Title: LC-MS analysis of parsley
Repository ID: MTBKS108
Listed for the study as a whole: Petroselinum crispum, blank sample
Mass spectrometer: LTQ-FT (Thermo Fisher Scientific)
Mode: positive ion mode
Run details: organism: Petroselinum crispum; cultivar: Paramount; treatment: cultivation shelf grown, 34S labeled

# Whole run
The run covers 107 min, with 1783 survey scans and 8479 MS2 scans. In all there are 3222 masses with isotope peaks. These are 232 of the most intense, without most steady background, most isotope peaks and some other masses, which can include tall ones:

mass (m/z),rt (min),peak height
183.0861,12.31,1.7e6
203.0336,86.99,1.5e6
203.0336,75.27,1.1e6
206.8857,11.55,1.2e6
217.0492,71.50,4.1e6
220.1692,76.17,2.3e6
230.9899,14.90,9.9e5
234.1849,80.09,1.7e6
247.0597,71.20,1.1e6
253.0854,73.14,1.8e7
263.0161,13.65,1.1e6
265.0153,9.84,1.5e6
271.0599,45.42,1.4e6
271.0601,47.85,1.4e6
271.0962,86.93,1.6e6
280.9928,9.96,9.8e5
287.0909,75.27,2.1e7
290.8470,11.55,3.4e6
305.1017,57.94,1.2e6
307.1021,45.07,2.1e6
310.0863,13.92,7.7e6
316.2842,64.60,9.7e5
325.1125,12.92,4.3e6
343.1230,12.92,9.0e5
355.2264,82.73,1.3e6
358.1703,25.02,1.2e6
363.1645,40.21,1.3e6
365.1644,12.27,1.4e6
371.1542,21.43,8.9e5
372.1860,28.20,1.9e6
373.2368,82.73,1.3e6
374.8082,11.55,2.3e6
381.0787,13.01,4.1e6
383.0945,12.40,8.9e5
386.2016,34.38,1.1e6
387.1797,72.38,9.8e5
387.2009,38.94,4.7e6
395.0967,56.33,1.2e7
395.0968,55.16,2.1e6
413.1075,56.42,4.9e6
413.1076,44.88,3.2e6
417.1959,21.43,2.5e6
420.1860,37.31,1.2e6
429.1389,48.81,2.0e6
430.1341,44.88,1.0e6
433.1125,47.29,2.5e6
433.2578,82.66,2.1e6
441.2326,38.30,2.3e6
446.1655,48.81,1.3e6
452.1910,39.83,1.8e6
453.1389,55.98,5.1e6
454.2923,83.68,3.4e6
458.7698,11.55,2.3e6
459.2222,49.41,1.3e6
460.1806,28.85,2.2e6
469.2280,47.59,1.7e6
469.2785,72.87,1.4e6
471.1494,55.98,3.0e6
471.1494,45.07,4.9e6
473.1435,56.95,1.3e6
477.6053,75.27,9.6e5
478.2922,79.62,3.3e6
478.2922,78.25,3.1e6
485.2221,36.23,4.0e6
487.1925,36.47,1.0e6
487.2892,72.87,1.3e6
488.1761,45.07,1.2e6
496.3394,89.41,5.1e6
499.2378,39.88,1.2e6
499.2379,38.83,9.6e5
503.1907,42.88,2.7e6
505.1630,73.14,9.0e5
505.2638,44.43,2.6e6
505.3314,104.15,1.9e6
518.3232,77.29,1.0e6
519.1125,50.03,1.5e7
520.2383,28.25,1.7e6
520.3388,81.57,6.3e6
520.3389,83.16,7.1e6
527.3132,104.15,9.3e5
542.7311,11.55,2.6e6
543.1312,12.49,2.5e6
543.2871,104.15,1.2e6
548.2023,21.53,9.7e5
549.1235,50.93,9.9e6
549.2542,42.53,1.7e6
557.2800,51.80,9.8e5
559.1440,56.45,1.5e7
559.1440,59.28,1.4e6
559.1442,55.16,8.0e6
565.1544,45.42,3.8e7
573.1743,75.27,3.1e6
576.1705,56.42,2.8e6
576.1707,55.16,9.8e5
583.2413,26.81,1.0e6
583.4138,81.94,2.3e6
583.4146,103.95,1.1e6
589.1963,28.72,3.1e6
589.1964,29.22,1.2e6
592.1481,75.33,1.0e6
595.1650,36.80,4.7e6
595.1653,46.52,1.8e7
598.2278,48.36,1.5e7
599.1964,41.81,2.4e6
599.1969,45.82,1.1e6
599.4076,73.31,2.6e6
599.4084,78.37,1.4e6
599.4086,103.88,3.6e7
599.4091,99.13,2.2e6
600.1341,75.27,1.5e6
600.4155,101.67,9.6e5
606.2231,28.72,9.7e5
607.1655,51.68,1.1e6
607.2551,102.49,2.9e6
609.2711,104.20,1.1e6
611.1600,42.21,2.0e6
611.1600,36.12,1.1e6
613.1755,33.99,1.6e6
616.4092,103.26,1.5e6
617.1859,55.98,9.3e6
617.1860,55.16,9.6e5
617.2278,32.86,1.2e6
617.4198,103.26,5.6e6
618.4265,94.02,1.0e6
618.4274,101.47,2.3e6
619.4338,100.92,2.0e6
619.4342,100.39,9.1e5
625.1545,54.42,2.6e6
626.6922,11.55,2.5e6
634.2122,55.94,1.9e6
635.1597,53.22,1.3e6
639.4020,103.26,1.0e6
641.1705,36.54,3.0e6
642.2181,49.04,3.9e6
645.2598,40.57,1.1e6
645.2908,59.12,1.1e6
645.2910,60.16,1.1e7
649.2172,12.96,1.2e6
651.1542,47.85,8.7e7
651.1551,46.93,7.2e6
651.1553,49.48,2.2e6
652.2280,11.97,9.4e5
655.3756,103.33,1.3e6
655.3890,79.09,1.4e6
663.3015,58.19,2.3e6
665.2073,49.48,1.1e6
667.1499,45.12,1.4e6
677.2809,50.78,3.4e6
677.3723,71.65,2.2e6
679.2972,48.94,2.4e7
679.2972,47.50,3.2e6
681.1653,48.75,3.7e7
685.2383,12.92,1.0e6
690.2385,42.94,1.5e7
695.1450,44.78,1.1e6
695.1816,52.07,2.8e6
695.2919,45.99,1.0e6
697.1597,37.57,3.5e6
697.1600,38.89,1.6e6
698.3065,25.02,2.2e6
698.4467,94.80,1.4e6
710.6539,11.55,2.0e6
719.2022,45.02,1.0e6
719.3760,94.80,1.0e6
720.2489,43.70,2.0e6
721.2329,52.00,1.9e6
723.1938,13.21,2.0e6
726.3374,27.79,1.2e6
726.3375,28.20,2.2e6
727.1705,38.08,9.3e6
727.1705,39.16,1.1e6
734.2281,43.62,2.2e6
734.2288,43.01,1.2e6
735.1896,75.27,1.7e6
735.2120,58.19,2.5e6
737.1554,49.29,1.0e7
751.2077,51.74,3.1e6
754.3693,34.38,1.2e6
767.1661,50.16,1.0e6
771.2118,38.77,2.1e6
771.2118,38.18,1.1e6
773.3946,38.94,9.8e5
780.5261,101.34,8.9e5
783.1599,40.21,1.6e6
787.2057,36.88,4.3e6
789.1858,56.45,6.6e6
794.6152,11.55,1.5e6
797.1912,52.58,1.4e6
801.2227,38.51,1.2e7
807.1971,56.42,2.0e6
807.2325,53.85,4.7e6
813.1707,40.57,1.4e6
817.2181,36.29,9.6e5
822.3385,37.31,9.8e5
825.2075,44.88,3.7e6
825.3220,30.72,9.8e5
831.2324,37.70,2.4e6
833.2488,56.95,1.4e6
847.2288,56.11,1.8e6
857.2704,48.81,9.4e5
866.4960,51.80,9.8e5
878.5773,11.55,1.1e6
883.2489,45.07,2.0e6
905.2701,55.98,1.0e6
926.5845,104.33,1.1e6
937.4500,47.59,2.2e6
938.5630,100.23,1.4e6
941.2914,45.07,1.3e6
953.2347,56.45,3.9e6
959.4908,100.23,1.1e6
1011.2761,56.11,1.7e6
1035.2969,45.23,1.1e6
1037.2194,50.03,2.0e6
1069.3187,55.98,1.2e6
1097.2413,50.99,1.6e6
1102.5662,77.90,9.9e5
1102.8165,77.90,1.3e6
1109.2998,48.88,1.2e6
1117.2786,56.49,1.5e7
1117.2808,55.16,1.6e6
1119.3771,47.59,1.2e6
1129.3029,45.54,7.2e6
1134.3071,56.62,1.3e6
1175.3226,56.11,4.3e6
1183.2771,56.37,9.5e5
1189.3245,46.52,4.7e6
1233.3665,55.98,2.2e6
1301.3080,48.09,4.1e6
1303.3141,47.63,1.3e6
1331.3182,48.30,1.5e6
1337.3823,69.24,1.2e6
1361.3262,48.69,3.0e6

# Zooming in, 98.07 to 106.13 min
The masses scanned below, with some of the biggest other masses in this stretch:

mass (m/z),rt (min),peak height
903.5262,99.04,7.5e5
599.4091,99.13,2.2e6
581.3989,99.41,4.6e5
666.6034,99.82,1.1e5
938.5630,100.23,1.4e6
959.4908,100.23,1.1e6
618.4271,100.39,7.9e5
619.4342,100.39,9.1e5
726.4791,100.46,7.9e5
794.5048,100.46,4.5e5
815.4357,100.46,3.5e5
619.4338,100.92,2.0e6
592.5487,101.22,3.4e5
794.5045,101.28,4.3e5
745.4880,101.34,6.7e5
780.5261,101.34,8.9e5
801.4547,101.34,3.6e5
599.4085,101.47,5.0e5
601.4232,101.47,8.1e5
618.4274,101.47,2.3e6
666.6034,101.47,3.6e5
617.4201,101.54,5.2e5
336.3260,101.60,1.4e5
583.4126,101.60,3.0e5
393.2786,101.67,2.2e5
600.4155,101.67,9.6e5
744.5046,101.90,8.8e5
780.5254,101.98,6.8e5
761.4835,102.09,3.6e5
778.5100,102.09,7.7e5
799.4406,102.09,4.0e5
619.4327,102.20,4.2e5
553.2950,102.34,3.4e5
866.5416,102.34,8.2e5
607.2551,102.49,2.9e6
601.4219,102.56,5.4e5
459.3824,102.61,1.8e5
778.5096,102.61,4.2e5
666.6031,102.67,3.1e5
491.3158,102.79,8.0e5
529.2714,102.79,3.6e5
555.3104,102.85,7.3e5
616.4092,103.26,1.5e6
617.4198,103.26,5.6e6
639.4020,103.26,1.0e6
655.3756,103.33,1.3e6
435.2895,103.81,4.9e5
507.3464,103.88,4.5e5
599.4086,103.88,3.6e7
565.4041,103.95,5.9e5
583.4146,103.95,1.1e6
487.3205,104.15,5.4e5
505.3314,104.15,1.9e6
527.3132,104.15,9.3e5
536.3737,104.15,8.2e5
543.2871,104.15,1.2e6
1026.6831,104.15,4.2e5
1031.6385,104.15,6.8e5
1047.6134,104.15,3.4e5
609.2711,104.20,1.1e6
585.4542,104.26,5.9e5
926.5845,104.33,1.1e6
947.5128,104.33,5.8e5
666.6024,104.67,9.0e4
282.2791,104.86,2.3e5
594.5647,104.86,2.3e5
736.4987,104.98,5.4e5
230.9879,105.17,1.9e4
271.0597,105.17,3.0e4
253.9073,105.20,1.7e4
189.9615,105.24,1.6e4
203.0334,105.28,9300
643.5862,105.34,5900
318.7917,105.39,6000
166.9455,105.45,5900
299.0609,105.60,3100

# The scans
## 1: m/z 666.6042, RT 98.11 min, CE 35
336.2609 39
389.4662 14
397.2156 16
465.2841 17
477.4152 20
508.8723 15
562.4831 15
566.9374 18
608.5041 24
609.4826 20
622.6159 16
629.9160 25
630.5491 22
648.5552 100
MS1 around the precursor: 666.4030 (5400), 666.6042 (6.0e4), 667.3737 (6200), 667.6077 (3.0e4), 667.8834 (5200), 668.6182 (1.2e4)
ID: Best ion formula, uncertain: C41H80NO5+. This scan alone may not settle the call. Much of the strong signal is not assigned to this ion.

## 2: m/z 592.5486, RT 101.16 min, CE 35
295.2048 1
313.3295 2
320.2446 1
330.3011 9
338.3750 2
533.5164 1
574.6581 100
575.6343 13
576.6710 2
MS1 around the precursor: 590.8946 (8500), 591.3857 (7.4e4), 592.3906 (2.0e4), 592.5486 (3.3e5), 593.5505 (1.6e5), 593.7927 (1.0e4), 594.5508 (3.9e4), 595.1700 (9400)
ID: Reads as inorganic or metal-containing ion. This scan alone may not settle the call. Estimated probability 0.78.

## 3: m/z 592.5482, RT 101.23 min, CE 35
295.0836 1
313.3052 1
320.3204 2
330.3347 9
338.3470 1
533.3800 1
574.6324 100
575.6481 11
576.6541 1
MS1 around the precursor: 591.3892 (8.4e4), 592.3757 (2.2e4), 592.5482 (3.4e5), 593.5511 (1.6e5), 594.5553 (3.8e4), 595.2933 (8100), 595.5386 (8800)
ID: Reads as inorganic or metal-containing ion. This scan alone may not settle the call. Estimated probability 0.78.

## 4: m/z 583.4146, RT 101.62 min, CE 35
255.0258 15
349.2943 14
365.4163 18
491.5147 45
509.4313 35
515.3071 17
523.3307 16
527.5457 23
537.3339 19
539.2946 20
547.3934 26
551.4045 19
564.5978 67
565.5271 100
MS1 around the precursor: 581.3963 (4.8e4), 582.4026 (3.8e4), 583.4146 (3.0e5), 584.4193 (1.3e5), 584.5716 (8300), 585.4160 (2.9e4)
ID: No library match. Formula: undetermined. Losses from the precursor: 2 H2O to 547.3934.

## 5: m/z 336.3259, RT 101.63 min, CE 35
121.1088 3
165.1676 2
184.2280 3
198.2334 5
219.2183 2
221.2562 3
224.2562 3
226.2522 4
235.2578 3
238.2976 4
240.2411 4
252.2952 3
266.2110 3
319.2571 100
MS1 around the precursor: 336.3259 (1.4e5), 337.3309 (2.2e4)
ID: Best ion formula, uncertain: C22H42NO+. This scan alone may not settle the call. Much of the strong signal is not assigned to this ion.

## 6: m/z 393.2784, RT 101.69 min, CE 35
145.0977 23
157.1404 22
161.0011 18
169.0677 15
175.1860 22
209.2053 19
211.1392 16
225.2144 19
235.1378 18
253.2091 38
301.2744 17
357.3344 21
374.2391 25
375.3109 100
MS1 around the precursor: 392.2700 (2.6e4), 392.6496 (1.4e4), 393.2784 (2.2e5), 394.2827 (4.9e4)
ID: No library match. Formula: undetermined.

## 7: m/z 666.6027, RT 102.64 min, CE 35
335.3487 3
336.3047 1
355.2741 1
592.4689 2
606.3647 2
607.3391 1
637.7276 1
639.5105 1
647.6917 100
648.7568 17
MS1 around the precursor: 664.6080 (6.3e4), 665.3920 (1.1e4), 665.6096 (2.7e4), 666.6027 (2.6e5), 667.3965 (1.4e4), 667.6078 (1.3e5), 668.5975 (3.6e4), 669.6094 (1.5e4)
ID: Reads as inorganic or metal-containing ion. Estimated probability 0.65.

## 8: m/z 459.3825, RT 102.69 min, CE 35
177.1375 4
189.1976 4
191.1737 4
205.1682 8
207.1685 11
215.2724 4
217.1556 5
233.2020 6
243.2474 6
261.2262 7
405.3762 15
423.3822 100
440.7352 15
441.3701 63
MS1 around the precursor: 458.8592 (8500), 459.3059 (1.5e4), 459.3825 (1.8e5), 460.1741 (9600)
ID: Best ion formula, uncertain: C30H51O3+.

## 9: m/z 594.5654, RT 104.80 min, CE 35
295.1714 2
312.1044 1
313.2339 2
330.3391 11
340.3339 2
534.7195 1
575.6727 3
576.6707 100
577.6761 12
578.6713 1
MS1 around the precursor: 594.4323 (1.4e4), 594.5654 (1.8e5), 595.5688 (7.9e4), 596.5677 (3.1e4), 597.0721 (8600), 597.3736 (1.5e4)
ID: Reads as inorganic or metal-containing ion. This scan alone may not settle the call. Estimated probability 0.78.

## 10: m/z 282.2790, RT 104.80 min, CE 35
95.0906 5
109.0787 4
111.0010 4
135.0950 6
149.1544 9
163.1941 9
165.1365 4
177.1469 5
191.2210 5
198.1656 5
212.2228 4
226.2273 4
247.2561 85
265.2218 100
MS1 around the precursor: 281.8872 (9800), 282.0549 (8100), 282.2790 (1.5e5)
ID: Best ion formula, uncertain: C18H36NO+. Much of the strong signal is not assigned to this ion.

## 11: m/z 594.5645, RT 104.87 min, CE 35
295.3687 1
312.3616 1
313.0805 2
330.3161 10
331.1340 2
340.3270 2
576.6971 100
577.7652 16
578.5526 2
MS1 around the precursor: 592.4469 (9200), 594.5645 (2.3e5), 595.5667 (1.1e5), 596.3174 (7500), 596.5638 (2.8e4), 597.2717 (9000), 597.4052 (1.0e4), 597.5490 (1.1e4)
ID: Reads as inorganic or metal-containing ion. This scan alone may not settle the call. Estimated probability 0.78.

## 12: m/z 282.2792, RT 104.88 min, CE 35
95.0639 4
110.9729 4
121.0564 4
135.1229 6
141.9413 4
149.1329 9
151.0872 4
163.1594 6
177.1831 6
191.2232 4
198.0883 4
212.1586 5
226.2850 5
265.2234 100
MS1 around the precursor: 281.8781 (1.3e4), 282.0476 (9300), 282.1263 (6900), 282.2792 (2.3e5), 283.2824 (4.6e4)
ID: Best ion formula, uncertain: C18H36NO+. Much of the strong signal is not assigned to this ion.

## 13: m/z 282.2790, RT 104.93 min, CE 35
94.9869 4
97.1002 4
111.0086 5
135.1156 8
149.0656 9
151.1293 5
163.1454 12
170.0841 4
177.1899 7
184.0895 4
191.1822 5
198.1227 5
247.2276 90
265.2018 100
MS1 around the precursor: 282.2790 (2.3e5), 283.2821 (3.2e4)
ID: Best ion formula, uncertain: C18H36NO+. Much of the strong signal is not assigned to this ion.

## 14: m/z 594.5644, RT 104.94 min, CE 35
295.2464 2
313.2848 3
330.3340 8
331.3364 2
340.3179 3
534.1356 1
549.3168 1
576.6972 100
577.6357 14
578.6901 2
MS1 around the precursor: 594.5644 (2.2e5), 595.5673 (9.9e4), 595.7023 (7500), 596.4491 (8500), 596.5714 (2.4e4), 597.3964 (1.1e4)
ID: Reads as inorganic or metal-containing ion. This scan alone may not settle the call. Estimated probability 0.78.

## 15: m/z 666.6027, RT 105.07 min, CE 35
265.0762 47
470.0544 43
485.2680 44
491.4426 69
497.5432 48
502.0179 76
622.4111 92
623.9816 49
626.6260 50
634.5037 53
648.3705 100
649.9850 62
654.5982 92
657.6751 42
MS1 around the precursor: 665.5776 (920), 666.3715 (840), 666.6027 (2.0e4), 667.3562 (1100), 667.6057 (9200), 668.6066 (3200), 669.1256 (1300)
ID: Best ion formula, uncertain: C41H80NO5+. This scan alone may not settle the call. Much of the strong signal is not assigned to this ion.

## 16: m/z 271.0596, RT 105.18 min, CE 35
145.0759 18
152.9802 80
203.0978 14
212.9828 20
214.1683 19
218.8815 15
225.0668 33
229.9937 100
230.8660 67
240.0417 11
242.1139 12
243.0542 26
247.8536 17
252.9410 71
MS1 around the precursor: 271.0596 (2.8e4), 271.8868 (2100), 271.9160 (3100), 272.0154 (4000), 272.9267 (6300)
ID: Best ion formula, uncertain: C15H11O5+. This scan alone may not settle the call. Much of the strong signal is not assigned to this ion.

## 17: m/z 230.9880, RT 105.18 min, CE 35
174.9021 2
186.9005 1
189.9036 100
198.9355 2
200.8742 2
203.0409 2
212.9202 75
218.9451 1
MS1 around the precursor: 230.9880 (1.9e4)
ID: Reads as inorganic or metal-containing ion. Estimated probability 0.65.

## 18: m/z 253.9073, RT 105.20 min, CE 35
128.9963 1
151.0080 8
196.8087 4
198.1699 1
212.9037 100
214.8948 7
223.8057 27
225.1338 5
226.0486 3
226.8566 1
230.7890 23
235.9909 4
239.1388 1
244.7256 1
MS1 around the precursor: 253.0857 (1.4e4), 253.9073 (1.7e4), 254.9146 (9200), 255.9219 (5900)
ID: Reads as inorganic or metal-containing ion. Estimated probability 0.65.

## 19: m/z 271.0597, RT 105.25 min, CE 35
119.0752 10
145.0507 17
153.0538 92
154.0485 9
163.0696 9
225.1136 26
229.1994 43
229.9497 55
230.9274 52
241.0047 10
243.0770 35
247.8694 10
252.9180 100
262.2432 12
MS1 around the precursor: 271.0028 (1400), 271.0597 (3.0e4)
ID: Best ion formula, uncertain: C15H11O5+. This scan alone may not settle the call. Much of the strong signal is not assigned to this ion.

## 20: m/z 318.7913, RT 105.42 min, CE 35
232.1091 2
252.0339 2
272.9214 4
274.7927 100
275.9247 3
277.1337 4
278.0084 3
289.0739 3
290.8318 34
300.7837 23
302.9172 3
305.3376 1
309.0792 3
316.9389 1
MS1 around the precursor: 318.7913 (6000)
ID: Reads as inorganic or metal-containing ion. Estimated probability 0.65.

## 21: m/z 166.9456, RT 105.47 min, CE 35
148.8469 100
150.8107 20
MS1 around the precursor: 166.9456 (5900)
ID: Reads as inorganic or metal-containing ion. This scan alone may not settle the call. Estimated probability 0.78.

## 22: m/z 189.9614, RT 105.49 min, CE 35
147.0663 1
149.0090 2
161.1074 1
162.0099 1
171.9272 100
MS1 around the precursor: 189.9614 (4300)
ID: Reads as inorganic or metal-containing ion. Estimated probability 0.65.

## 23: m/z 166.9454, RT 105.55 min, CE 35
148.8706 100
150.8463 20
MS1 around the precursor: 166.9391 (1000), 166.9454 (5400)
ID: Reads as inorganic or metal-containing ion. Estimated probability 0.80.

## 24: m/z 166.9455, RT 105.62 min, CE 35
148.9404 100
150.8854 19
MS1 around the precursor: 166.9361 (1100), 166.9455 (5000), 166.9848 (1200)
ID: Reads as inorganic or metal-containing ion. This scan alone may not settle the call. Estimated probability 0.78.

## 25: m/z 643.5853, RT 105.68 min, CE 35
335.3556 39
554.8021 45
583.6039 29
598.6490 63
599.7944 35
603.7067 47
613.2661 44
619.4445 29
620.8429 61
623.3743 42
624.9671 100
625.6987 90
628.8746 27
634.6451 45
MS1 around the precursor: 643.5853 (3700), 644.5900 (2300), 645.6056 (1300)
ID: Reads as inorganic or metal-containing ion. Estimated probability 0.65.

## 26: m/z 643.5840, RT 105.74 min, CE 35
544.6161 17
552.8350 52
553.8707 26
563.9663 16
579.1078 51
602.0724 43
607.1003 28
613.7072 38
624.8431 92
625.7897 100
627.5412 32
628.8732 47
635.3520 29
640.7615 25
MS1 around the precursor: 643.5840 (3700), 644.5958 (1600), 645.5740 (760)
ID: Reads as inorganic or metal-containing ion. Estimated probability 0.65.

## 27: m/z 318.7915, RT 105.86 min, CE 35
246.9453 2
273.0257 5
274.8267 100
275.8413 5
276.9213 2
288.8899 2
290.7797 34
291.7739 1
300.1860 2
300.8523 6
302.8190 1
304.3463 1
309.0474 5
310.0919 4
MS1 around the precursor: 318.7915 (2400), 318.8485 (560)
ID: Reads as inorganic or metal-containing ion. Estimated probability 0.65.

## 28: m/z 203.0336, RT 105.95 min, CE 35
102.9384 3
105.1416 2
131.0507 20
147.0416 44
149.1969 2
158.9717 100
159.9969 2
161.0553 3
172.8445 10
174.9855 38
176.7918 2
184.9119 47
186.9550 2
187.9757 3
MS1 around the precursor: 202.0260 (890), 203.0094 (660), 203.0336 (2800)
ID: Reads as inorganic or metal-containing ion. Estimated probability 0.80.

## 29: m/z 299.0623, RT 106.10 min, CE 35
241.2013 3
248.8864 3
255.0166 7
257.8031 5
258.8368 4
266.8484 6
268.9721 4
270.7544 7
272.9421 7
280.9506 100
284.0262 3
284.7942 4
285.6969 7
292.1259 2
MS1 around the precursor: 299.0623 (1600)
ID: Reads as inorganic or metal-containing ion. Estimated probability 0.65.

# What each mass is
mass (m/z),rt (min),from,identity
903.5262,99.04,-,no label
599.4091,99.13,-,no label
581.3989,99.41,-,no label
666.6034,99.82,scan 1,tentatively C41H80NO5+ (the spectrum may be mixed)
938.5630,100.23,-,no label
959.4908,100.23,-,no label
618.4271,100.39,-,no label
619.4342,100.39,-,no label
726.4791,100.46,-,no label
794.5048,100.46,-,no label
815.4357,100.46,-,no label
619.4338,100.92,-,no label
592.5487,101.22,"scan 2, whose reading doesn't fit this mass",no label
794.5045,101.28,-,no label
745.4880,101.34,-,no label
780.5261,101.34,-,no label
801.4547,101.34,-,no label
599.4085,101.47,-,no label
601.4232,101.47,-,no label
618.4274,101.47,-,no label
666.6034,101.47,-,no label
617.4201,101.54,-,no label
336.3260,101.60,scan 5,tentatively C22H42NO+ (the spectrum may be mixed)
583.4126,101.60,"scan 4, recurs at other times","no label (perhaps background, or a peak's tail)"
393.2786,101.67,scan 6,no label
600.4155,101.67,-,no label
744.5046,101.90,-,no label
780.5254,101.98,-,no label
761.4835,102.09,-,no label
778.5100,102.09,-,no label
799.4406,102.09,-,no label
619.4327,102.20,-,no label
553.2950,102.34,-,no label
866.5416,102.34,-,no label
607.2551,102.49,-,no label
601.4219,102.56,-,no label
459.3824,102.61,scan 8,tentatively C30H51O3+
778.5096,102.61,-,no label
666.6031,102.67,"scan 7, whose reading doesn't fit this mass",no label
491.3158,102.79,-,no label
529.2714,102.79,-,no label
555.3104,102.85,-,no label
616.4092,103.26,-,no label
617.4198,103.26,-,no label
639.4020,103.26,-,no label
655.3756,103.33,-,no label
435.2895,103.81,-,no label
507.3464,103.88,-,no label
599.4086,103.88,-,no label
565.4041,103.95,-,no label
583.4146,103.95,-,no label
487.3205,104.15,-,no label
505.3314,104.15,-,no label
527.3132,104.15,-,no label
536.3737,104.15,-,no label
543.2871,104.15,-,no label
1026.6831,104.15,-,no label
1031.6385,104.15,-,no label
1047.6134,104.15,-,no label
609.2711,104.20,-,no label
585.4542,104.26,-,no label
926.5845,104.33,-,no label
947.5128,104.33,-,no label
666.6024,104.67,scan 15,tentatively C41H80NO5+ (the spectrum may be mixed)
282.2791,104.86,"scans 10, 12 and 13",tentatively C18H36NO+ (the spectrum may be mixed)
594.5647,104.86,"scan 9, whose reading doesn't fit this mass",no label
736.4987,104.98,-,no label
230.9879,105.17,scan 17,probably an inorganic or metal-containing ion
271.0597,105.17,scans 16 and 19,tentatively C15H11O5+ (the spectrum may be mixed)
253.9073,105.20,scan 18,probably an inorganic or metal-containing ion
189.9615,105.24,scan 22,probably an inorganic or metal-containing ion
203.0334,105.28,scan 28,probably an inorganic or metal-containing ion
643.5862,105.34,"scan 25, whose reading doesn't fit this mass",no label
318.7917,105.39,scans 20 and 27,probably an inorganic or metal-containing ion
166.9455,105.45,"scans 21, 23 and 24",probably an inorganic or metal-containing ion
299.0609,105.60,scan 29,probably an inorganic or metal-containing ion